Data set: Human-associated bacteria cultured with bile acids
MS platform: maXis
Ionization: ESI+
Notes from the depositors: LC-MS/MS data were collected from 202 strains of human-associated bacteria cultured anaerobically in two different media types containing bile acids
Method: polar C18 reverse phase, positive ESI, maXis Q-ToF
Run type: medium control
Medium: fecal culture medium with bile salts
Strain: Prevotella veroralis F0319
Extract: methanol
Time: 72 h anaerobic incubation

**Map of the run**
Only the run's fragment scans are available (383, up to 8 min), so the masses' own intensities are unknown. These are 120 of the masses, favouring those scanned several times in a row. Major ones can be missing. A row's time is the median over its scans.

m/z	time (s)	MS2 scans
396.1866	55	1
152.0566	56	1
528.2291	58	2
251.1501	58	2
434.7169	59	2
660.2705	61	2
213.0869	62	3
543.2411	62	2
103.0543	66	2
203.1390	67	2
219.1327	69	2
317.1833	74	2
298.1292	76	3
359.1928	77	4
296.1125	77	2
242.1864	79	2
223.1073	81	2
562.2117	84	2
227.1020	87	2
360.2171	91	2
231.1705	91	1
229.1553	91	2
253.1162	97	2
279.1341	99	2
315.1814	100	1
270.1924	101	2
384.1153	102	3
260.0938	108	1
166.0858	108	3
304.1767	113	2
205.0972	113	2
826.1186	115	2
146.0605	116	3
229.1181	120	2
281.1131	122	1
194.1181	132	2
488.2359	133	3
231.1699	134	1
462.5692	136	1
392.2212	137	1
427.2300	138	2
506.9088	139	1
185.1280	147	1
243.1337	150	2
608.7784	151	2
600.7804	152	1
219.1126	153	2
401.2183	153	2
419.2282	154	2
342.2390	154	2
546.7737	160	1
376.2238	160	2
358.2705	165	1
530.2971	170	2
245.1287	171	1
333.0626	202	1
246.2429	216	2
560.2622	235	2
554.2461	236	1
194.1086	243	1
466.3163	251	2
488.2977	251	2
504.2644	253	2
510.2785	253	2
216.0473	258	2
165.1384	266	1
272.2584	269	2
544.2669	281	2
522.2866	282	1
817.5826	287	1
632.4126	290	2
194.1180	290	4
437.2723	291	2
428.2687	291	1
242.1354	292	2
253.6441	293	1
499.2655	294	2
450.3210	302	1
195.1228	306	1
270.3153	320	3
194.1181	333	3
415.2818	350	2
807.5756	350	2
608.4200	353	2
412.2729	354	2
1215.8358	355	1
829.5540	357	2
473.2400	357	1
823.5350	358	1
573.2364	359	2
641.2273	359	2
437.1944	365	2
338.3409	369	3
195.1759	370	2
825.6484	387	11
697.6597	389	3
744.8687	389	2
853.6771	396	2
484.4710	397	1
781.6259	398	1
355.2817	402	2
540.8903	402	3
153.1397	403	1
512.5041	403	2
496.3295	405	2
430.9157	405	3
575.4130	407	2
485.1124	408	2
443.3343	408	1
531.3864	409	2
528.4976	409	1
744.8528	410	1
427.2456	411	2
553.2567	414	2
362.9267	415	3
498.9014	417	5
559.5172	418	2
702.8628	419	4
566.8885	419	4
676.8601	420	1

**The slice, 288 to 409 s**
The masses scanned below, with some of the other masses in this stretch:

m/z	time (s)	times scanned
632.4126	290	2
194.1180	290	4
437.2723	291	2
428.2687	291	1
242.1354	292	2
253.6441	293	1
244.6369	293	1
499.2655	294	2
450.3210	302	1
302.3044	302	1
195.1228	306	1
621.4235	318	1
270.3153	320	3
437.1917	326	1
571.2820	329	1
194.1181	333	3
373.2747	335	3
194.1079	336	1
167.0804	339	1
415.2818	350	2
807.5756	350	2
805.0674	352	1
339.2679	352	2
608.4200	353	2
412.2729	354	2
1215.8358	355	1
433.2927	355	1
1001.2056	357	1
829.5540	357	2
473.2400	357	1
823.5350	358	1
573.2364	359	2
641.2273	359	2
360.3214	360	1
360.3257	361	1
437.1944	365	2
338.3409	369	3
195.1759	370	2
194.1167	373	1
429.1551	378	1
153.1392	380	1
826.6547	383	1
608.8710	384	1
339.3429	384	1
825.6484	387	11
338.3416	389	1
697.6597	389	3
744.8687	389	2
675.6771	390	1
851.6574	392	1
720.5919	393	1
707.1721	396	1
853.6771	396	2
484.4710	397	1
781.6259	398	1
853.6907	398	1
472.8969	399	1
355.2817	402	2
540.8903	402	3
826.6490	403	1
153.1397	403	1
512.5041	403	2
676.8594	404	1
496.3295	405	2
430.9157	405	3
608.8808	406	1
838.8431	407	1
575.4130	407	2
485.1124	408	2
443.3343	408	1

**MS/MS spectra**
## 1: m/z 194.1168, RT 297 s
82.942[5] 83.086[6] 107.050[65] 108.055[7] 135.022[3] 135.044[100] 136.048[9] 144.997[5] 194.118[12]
Ion formula C11H16NO2+; adduct and structure open. This scan alone may not settle the call. Confidence 0.97.
Fragment ions: 194.118: C11H16NO2+ (precursor); 135.044: C8H7O2+ (C3H9N lost); 83.086: C6H11+ (C5H5NO2 lost)

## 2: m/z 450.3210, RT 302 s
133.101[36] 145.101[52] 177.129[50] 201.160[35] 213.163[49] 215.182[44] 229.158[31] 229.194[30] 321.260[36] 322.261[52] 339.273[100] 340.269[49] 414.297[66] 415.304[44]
Ion formula C26H44NO5+; adduct and structure open.

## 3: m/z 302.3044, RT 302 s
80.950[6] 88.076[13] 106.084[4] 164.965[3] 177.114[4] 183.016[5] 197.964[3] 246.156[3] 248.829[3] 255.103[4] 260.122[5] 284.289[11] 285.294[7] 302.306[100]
Tentative composition C18H40NO2+.

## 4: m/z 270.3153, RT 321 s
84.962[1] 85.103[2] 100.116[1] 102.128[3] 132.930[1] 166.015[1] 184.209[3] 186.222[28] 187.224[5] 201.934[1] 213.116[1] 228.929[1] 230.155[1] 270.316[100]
Ion formula C18H40N+; adduct and structure open. This scan alone may not settle the call. Confidence 0.97.
Fragment ions: 270.316: C18H40N+ (precursor); 186.222: C12H28N+ (C6H12 lost); 102.128: C6H16N+ (C12H24 lost)

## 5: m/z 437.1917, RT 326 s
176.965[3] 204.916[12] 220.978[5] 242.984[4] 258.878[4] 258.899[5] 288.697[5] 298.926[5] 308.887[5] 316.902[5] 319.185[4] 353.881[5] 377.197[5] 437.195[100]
Tentative composition C24H30NaO6+. This scan alone may not settle the call.

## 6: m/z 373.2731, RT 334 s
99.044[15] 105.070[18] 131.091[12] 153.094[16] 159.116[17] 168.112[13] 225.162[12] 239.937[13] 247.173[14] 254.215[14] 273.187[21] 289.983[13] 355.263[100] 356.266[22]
Ion formula C24H37O3+; adduct and structure open.

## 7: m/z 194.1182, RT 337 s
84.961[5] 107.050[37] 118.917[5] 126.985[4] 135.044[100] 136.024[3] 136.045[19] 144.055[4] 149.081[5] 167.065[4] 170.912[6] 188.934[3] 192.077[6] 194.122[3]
Ion formula C11H16NO2+; adduct and structure open. This scan alone may not settle the call. Confidence 0.97.
Fragment ions: 135.044: C8H7O2+ (C3H9N lost)

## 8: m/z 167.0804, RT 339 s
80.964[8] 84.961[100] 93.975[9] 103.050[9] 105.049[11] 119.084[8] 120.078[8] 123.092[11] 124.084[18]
Fragments with one fitting formula: 123.092 C7H11N2+, 103.050 C3H7N2O2+.

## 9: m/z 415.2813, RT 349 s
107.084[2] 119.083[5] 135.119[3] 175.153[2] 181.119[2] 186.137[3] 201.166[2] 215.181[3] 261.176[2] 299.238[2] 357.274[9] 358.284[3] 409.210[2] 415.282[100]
Ion formula C24H40NaO4+; adduct and structure open. May be an in-source fragment.

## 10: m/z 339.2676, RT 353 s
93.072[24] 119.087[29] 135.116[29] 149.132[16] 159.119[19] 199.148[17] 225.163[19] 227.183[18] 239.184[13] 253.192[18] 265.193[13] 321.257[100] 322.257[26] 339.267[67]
Ion formula C24H35O+; adduct and structure open.

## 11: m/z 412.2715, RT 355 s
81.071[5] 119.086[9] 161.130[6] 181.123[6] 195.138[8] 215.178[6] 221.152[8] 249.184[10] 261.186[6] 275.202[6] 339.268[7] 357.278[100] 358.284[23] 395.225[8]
Tentative composition C22H38NO6+. This scan alone may not settle the call. Some main peaks are unassigned, so the spectrum may be mixed.

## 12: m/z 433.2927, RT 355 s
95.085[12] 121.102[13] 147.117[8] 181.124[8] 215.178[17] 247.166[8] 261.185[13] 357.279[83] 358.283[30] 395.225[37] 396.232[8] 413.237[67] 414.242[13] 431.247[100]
Ion formula C24H42NaO5+; adduct and structure open. Another ion of the same compound would help confirm this. Some main peaks are unassigned, so the spectrum may be mixed.

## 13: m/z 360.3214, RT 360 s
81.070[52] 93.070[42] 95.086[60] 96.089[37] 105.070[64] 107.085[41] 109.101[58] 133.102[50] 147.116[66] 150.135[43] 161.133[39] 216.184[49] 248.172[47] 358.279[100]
Fragments with one fitting formula: 147.116 C11H15+, 133.102 C10H13+, 109.101 C8H13+, 107.085 C8H11+, 105.070 C8H9+, 95.086 C7H11+, 93.070 C7H9+, 81.070 C6H9+.

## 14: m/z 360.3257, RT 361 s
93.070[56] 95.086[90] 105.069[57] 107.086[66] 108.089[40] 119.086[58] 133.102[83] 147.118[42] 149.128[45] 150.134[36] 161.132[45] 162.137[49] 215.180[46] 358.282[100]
Tentative composition C24H42NO+. This scan alone may not settle the call. Some main peaks are unassigned, so the spectrum may be mixed.

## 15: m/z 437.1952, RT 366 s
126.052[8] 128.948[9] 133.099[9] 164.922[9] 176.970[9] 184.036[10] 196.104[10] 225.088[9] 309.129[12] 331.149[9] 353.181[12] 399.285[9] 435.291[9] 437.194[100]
Tentative composition C24H30NaO6+. This scan alone may not settle the call.

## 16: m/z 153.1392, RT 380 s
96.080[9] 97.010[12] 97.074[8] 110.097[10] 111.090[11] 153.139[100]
Ion formula C9H17N2+; adduct and structure open.

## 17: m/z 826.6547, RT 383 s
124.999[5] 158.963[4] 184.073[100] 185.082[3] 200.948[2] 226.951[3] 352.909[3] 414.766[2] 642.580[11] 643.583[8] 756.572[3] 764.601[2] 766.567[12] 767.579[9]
Tentative composition C45H91N2NaO7P+. What was isolated is the M+1 isotope of that ion. Confidence 0.70.

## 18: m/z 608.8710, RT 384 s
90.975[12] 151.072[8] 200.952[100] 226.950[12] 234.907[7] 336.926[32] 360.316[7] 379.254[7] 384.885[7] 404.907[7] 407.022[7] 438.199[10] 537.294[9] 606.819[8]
Likely inorganic or metal-containing ion. Confidence 0.80.

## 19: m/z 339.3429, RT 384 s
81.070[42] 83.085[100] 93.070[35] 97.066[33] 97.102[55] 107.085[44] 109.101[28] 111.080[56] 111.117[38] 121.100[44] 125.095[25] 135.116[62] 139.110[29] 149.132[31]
Tentative composition C22H44NO+. What was isolated is the M+1 isotope of that ion. Confidence 0.74.

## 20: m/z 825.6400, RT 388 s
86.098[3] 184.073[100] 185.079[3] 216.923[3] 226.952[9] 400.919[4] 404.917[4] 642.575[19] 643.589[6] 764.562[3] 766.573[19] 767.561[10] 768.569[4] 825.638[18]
Tentative composition C45H91N2NaO7P+. This scan alone may not settle the call. Confidence 0.90.
Fragment ions: 825.638: C45H91N2NaO7P+ (precursor); 766.573: C42H82NNaO7P+ (C3H9N lost)

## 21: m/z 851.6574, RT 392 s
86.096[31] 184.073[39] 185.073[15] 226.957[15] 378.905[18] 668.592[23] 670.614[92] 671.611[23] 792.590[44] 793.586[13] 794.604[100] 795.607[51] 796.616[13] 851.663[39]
Tentatively the lipid SM 42:2;O3 (C47H93N2O7P, [M+Na]+). This scan alone may not settle the call. Confidence 0.69.
Fragment ions: 851.663: C47H93N2NaO7P+ (precursor); 796.616: C44H88NNaO7P+ (C3H5N lost); 794.604: C44H86NNaO7P+ (C3H7N lost); 793.586: C43H83N2NaO7P+ (C4H10 lost); 792.590: C44H84NNaO7P+ (C3H9N lost); 86.096: C5H12N+

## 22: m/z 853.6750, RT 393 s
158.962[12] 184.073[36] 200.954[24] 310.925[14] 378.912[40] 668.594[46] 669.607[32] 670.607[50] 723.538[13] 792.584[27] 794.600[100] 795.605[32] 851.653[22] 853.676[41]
Tentatively the lipid SM 42:1;O3 (C47H95N2O7P, [M+Na]+). This scan alone may not settle the call. Confidence 0.69.
Fragment ions: 853.676: C47H95N2NaO7P+ (precursor); 794.600: C44H86NNaO7P+ (C3H9N lost); 723.538: C39H77N2NaO6P+ (C8H18O lost)

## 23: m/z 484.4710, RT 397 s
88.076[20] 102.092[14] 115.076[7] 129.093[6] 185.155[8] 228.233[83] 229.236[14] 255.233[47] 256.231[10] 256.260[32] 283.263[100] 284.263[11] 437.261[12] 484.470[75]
Tentative composition C30H62NO3+. Confidence 0.84.
Possible structures for C30H61NO3 [M+H]+ (probability): CCCCCCCCCCCCCCCC(=O)OCCN(CCO)CCCCCCCCCC (in silico): 0.10; not listed: 0.90
Fragment ions: 484.470: C30H62NO3+ (precursor); 283.263: C18H35O2+; 255.233: C16H31O2+; 228.233: C14H30NO+; 185.155: C11H21O2+; 115.076: C6H11O2+; 102.092: C5H12NO+; 88.076: C4H10NO+

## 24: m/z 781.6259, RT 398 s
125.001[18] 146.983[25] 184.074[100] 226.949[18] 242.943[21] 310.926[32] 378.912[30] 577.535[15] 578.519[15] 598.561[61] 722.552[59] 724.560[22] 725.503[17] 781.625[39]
Tentative composition C45H86N2O6P+. This scan alone may not settle the call.

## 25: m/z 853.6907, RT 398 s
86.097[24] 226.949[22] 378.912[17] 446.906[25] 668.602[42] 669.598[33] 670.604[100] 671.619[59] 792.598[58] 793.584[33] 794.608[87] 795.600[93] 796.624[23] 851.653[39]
Fragments with one fitting formula: 86.097 C5H12N+.

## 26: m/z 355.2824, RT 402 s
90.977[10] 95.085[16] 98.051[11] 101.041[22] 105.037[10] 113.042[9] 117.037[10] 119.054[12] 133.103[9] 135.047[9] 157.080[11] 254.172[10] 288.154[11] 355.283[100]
Tentative composition C21H39O4+. This scan alone may not settle the call.

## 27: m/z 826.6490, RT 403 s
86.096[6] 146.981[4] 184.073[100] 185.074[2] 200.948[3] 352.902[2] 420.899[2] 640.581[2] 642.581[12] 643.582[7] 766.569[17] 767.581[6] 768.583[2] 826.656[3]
Tentative composition C45H91N2NaO7P+. What was isolated is the M+1 isotope of that ion. Confidence 0.79.

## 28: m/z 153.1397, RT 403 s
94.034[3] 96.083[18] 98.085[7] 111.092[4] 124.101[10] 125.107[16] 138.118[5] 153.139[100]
Tentative composition C9H17N2+. This scan alone may not settle the call.

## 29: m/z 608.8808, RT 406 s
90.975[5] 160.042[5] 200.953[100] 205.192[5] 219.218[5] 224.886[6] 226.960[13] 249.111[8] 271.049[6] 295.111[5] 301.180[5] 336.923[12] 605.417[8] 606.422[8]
Likely inorganic or metal-containing ion. This scan alone may not settle the call. Confidence 0.77.

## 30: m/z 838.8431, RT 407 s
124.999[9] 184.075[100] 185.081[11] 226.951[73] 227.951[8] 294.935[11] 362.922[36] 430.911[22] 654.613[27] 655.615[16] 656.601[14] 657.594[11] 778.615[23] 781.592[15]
Likely salt cluster ion. Confidence 0.58.

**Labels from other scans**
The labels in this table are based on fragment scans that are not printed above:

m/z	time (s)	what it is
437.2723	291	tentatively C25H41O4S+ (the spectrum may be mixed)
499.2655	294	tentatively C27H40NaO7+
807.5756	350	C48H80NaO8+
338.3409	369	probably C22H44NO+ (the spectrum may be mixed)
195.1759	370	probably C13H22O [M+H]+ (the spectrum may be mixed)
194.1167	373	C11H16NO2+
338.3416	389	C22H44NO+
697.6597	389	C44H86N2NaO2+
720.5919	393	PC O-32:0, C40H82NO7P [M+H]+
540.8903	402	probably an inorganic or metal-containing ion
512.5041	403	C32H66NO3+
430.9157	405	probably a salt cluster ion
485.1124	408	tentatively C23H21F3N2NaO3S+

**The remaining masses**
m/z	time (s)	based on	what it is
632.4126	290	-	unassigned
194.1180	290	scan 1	probably C11H16NO2+
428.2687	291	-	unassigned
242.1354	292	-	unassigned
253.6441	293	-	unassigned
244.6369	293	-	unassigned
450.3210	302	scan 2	probably C26H44NO5+
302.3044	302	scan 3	tentatively C18H40NO2+
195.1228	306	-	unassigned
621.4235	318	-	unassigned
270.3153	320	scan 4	probably C18H40N+
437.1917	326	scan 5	tentatively C24H30NaO6+
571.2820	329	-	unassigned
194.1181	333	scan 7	probably C11H16NO2+
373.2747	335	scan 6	probably C24H37O3+
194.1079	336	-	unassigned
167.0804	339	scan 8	unassigned
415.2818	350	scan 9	probably C24H40NaO4+
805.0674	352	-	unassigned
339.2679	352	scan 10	probably C24H35O+
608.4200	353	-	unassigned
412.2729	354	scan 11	tentatively C22H38NO6+ (the spectrum may be mixed)
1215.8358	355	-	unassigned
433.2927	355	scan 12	probably C24H42NaO5+ (the spectrum may be mixed)
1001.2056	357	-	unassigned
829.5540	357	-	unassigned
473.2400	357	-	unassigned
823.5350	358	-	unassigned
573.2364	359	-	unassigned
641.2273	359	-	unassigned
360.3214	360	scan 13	unassigned
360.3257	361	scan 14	tentatively C24H42NO+ (the spectrum may be mixed)
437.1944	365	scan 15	tentatively C24H30NaO6+
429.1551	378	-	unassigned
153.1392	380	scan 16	probably C9H17N2+
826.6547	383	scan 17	perhaps an isotope peak of C45H91N2NaO7P+
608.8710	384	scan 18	probably an inorganic or metal-containing ion
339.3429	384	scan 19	perhaps an isotope peak of C22H44NO+
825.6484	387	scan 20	tentatively C45H91N2NaO7P+
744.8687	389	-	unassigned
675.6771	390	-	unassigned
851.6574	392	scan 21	tentatively SM 42:2;O3, C47H93N2O7P [M+Na]+
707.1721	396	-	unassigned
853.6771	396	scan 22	tentatively SM 42:1;O3, C47H95N2O7P [M+Na]+
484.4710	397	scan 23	tentatively C30H62NO3+
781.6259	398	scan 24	tentatively C45H86N2O6P+
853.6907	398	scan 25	unassigned
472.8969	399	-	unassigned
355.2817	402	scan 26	tentatively C21H39O4+, in a PEG-type series, so probably a contaminant
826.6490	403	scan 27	perhaps an isotope peak of C45H91N2NaO7P+
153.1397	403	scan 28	tentatively C9H17N2+
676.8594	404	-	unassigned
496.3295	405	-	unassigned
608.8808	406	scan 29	probably an inorganic or metal-containing ion
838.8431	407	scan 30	probably a salt cluster ion
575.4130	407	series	likely an ethoxylated polymer, in a series with steps of C2H4O
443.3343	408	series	likely an ethoxylated polymer, in a series with steps of C2H4O